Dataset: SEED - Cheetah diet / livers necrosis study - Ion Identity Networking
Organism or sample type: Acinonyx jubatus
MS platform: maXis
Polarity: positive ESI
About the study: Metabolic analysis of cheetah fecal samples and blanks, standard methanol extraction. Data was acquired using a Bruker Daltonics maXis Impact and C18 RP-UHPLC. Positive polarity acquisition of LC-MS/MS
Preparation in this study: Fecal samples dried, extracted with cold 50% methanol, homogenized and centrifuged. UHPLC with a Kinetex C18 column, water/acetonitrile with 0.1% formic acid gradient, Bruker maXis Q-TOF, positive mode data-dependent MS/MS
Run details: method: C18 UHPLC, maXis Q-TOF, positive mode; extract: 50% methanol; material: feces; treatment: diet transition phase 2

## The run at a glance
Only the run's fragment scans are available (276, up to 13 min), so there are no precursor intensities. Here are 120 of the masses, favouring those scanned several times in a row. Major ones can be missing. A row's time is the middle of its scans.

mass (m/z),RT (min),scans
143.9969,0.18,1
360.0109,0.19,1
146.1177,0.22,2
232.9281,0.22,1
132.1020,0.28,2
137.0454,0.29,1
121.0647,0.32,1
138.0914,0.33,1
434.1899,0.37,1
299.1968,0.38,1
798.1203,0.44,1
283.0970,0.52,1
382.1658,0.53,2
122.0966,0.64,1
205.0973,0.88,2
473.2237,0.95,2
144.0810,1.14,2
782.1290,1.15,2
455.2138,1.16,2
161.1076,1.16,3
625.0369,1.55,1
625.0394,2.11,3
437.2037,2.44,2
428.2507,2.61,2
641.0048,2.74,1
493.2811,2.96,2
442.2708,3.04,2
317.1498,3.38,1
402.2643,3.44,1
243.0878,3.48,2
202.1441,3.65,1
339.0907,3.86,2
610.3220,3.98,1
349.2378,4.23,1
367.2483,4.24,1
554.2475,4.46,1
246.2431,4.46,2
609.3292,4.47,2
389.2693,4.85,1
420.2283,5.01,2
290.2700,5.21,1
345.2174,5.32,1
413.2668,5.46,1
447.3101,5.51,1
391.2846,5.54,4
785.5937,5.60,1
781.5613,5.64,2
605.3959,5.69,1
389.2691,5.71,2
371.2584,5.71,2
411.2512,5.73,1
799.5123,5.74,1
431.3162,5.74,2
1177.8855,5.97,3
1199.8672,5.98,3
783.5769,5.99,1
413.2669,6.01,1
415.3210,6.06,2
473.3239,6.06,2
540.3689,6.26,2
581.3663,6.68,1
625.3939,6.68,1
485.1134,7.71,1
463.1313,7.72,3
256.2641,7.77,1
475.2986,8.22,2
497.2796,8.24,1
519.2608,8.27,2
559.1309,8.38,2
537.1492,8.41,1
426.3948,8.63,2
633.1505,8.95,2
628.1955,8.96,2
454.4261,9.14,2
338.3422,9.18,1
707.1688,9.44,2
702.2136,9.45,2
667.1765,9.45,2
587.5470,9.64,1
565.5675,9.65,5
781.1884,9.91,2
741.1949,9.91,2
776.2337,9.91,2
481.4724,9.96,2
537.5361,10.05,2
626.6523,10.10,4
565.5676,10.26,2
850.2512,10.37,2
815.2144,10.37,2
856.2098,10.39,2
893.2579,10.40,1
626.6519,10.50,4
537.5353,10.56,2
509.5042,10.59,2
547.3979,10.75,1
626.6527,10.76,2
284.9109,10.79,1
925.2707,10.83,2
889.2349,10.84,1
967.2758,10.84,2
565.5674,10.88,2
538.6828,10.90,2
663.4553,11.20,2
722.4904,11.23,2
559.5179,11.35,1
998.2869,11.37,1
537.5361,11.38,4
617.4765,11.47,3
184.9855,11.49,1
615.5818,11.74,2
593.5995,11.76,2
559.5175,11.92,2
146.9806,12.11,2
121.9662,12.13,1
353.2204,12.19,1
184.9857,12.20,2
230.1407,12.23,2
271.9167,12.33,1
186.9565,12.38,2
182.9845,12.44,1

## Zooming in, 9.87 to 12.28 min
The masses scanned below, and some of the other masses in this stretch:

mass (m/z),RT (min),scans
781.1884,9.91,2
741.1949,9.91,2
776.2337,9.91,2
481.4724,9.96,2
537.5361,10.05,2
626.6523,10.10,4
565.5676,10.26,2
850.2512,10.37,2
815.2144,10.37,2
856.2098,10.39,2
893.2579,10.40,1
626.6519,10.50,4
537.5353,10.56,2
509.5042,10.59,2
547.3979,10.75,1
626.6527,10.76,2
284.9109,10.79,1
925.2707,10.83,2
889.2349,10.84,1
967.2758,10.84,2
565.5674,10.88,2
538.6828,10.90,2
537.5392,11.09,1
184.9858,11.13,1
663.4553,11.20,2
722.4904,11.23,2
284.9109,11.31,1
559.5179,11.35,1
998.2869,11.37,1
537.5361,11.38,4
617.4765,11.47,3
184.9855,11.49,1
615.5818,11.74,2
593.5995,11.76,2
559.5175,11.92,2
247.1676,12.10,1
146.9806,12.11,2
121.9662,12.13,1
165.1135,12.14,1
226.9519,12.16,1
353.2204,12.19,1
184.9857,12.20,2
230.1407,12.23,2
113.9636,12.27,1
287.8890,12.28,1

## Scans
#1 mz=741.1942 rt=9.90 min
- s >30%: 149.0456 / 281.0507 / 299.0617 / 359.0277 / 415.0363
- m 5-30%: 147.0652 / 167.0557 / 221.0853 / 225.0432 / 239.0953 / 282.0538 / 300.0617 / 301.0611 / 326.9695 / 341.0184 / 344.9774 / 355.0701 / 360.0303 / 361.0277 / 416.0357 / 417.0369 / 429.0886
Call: Low-mass fragments fit 149.0456 C6H5N4O+, 147.0652 C6H11O4+. Formula: undetermined. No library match.

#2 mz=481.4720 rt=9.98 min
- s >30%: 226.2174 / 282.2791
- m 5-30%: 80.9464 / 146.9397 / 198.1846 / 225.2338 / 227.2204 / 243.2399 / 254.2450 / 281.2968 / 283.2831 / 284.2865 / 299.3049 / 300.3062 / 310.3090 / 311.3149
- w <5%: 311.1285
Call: Formula candidates: C30H61N2O2+ 0.10. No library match.

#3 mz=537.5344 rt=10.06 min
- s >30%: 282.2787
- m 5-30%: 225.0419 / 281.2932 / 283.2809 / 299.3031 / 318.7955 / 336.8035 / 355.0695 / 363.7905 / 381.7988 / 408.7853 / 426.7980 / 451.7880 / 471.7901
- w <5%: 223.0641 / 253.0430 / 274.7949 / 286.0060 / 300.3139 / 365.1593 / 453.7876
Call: [M+H]+ of C34H68N2O2; a weak lead is N-[2-(hexadecanoylamino)ethyl]hexadecanamide, CCCCCCCCCCCCCCCC(=O)NCCNC(=O)CCCCCCCCCCCCCCC or something close to it.
Peak assignments: 282.2787 C18H36NO+

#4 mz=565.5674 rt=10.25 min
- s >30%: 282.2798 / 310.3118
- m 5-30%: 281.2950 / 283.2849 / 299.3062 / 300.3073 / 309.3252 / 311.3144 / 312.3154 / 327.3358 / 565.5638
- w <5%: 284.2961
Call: Ion formula C36H73N2O2+; adduct and structure open.

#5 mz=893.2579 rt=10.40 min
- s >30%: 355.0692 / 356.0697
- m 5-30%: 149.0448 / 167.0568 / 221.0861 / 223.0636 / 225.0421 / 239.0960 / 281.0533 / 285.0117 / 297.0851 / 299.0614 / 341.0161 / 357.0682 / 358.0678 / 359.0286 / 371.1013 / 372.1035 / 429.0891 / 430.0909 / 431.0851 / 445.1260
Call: Low-mass fragments fit 167.0568 C6H7N4O2+, 149.0448 C5H9O5+. Formula: undetermined. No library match.

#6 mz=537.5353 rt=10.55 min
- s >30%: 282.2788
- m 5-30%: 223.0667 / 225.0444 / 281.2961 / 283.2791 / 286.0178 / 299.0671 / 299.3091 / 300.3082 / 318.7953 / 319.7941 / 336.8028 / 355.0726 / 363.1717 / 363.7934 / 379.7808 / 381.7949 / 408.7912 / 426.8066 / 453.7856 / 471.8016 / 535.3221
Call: [M+H]+ of C34H68N2O2; probably N-[2-(hexadecanoylamino)ethyl]hexadecanamide, CCCCCCCCCCCCCCCC(=O)NCCNC(=O)CCCCCCCCCCCCCCC or a near isomer. Some main peaks are unassigned, so the spectrum may be mixed.

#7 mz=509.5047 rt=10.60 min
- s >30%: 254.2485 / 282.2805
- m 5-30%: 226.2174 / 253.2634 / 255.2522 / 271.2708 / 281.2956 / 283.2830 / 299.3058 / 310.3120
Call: Ion formula C32H65N2O2+; adduct and structure open.
Peak assignments: 299.3058 C18H39N2O+ | 281.2956 C18H37N2+ | 254.2485 C16H32NO+ | 253.2634 C16H33N2+ | 226.2174 C14H28NO+

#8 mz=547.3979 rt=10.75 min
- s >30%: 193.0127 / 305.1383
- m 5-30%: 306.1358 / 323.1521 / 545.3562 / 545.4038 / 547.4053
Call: Ion C33H55O6+, likely [M+H]+ of C33H54O6; structure open.
Peak assignments: 547.4053 C33H55O6+ (precursor) | 305.1383 C17H21O5+ | 193.0127 C9H5O5+
Chance of each structure for C33H54O6 [M+H]+: 0.27 Tris(2-ethylhexyl)trimellitate, CCCCC(CC)COC(=O)c1ccc(C(=O)OCC(CC)CCCC)c(C(=O)OCC(CC)CCCC)c1 | 0.19 trioctyl benzene-1,2,4-tricarboxylate, CCCCCCCCOC(=O)c1ccc(C(=O)OCCCCCCCC)c(C(=O)OCCCCCCCC)c1 | 0.05 tris(6-methylheptyl) benzene-1,2,4-tricarboxylate, CC(C)CCCCCOC(=O)c1ccc(C(=O)OCCCCCC(C)C)c(C(=O)OCCCCCC(C)C)c1 | 0.04 trioctan-2-yl benzene-1,2,4-tricarboxylate, CCCCCCC(C)OC(=O)c1ccc(C(=O)OC(C)CCCCCC)c(C(=O)OC(C)CCCCCC)c1 | 0.45 not listed

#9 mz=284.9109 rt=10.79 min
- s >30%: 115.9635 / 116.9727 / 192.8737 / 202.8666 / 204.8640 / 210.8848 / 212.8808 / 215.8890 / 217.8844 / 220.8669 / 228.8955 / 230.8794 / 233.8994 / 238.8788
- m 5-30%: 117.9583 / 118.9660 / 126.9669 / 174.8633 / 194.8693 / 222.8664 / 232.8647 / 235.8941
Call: Reads as inorganic or metal-containing ion.

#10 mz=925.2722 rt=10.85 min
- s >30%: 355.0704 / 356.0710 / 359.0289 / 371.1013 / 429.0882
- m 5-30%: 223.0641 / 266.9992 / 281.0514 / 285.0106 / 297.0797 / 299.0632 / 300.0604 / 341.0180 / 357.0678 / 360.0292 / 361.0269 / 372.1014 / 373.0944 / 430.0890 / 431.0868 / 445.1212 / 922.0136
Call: Formula: undetermined. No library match.

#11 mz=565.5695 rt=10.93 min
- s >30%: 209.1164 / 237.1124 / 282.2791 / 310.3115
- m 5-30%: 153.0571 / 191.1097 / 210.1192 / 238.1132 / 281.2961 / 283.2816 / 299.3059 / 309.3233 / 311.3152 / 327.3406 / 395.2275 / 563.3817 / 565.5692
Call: [M+H]+ of C36H72N2O2; probably N-[2-(hexadecanoylamino)ethyl]octadecanamide, CCCCCCCCCCCCCCCCCC(=O)NCCNC(=O)CCCCCCCCCCCCCCC or a near isomer. Some main peaks are unassigned, so the spectrum may be mixed.

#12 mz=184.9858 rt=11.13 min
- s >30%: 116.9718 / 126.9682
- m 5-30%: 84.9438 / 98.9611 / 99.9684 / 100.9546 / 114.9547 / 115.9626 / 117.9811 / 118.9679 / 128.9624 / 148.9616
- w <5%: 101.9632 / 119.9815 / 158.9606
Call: Reads as inorganic or metal-containing ion.

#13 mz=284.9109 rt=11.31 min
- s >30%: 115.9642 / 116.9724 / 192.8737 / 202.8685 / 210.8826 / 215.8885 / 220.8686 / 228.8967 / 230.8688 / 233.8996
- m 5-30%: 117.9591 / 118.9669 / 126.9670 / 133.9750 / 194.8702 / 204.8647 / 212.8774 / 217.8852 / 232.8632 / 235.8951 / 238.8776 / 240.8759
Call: Reads as inorganic or metal-containing ion.

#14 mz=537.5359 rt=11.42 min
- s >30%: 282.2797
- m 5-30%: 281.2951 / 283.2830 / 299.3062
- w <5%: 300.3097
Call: [M+H]+ of C34H68N2O2; a weak lead is N-[2-(hexadecanoylamino)ethyl]hexadecanamide, CCCCCCCCCCCCCCCC(=O)NCCNC(=O)CCCCCCCCCCCCCCC or something close to it.
Peak assignments: 299.3062 C18H39N2O+ | 282.2797 C18H36NO+ | 281.2951 C18H37N2+

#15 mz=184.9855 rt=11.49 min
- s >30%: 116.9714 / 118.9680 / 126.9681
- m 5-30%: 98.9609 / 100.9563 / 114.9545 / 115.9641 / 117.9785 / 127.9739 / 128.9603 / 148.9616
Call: Reads as inorganic or metal-containing ion.

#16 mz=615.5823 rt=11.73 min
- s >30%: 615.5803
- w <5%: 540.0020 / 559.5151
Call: Reads as inorganic or metal-containing ion. This scan alone may not settle the call.

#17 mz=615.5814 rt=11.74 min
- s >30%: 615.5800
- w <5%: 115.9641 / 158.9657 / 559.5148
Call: Reads as inorganic or metal-containing ion. This scan alone may not settle the call.

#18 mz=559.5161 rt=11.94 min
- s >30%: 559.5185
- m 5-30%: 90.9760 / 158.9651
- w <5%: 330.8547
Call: Reads as inorganic or metal-containing ion. This scan alone may not settle the call.

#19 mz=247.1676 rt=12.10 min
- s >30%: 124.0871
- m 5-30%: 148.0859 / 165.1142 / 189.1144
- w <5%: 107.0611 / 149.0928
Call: Ion formula probably C12H19N6+.
Peak assignments: 189.1144 C10H13N4+ (loss of C2H6N2) | 165.1142 C8H13N4+ (loss of C4H6N2) | 124.0871 C6H10N3+ | 107.0611 C6H7N2+

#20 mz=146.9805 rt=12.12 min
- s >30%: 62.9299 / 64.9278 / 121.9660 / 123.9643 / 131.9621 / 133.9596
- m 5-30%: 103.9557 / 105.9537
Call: Reads as inorganic or metal-containing ion.

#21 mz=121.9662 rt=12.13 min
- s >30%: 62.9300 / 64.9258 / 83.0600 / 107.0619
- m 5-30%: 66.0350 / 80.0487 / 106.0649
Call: Reads as inorganic or metal-containing ion. This scan alone may not settle the call.

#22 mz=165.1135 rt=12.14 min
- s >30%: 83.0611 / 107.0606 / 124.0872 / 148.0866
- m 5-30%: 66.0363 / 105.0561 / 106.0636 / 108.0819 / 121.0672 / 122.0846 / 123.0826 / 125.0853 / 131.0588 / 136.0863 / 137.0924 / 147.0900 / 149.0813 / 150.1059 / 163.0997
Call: Ion formula probably C8H13N4+.
Peak assignments: 149.0813 C7H9N4+ (loss of CH4) | 148.0866 C8H10N3+ (loss of NH3) | 136.0863 C7H10N3+ (loss of CH3N) | 124.0872 C6H10N3+ (loss of C2H3N) | 122.0846 C7H10N2+• | 107.0606 C6H7N2+ (loss of C2H6N2) | 83.0611 C4H7N2+ (loss of C4H6N2)

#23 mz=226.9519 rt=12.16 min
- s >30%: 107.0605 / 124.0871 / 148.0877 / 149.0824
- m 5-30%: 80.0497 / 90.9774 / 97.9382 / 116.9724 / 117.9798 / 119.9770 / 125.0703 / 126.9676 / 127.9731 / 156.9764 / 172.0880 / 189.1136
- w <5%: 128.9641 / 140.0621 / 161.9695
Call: Reads as salt cluster ion. This scan alone may not settle the call.

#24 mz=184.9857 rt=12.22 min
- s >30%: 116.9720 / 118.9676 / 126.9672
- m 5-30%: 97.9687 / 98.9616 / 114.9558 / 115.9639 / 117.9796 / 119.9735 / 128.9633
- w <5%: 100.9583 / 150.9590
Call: Reads as inorganic or metal-containing ion.

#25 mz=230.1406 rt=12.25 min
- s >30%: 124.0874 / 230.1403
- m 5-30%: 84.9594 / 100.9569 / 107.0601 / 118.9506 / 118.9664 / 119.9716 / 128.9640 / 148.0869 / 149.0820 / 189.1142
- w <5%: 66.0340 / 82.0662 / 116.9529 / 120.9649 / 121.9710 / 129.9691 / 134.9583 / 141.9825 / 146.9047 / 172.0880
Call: Ion formula probably C12H16N5+. This scan alone may not settle the call.
Peak assignments: 230.1403 C12H16N5+ (precursor) | 189.1142 C10H13N4+ (loss of C2H3N) | 172.0880 C10H10N3+ (loss of C2H6N2) | 149.0820 C7H9N4+ (loss of C5H7N) | 148.0869 C8H10N3+ (loss of C4H6N2) | 124.0874 C6H10N3+ | 107.0601 C6H7N2+ | 66.0340 C4H4N+

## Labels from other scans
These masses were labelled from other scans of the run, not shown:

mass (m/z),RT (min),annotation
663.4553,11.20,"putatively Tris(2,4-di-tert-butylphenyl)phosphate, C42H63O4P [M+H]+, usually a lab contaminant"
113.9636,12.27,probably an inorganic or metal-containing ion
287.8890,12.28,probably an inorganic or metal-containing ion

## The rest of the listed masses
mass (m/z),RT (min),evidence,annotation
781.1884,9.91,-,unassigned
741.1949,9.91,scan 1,unassigned
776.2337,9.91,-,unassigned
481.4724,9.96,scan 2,unassigned
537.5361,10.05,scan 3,"tentatively N-[2-(hexadecanoylamino)ethyl]hexadecanamide or an isomer, C34H68N2O2 [M+H]+, usually a lab contaminant"
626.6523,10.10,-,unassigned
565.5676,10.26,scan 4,probably C36H73N2O2+
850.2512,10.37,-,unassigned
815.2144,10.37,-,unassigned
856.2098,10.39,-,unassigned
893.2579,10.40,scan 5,unassigned
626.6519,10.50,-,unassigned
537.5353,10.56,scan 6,"likely N-[2-(hexadecanoylamino)ethyl]hexadecanamide or an isomer, C34H68N2O2 [M+H]+ (the spectrum may be mixed), usually a lab contaminant"
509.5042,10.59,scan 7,C32H65N2O2+
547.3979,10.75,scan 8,probably C33H54O6 [M+H]+
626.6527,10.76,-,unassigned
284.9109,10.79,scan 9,probably an inorganic or metal-containing ion
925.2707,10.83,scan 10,unassigned
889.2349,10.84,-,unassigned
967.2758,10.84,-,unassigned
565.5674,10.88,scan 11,"likely N-[2-(hexadecanoylamino)ethyl]octadecanamide or an isomer, C36H72N2O2 [M+H]+ (the spectrum may be mixed), usually a lab contaminant"
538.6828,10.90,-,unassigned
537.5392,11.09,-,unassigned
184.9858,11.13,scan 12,probably an inorganic or metal-containing ion
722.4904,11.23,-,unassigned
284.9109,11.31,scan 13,probably an inorganic or metal-containing ion
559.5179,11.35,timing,"probably [M+Na]+ of the molecule that gives 537.5361 (tentatively N-[2-(hexadecanoylamino)ethyl]hexadecanamide or an isomer), usually a lab contaminant"
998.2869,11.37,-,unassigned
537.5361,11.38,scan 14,"tentatively N-[2-(hexadecanoylamino)ethyl]hexadecanamide or an isomer, C34H68N2O2 [M+H]+, usually a lab contaminant"
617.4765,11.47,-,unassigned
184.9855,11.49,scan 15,probably an inorganic or metal-containing ion
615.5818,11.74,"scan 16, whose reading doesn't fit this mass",unassigned
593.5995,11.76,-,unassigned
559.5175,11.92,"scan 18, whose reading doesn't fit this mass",unassigned
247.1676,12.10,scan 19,tentatively C12H19N6+
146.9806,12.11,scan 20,probably an inorganic or metal-containing ion
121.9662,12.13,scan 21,probably an inorganic or metal-containing ion
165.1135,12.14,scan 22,tentatively C8H13N4+
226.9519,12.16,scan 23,probably a salt cluster ion
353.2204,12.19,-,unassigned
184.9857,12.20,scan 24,probably an inorganic or metal-containing ion
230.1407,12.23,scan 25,tentatively C12H16N5+

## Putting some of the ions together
- At 11.38 min, 2 masses probably come from one molecule, tentatively N-[2-(hexadecanoylamino)ethyl]hexadecanamide or an isomer (C34H68N2O2), usually a lab contaminant: 537.5361 [M+H]+ and 559.5179 [M+Na]+.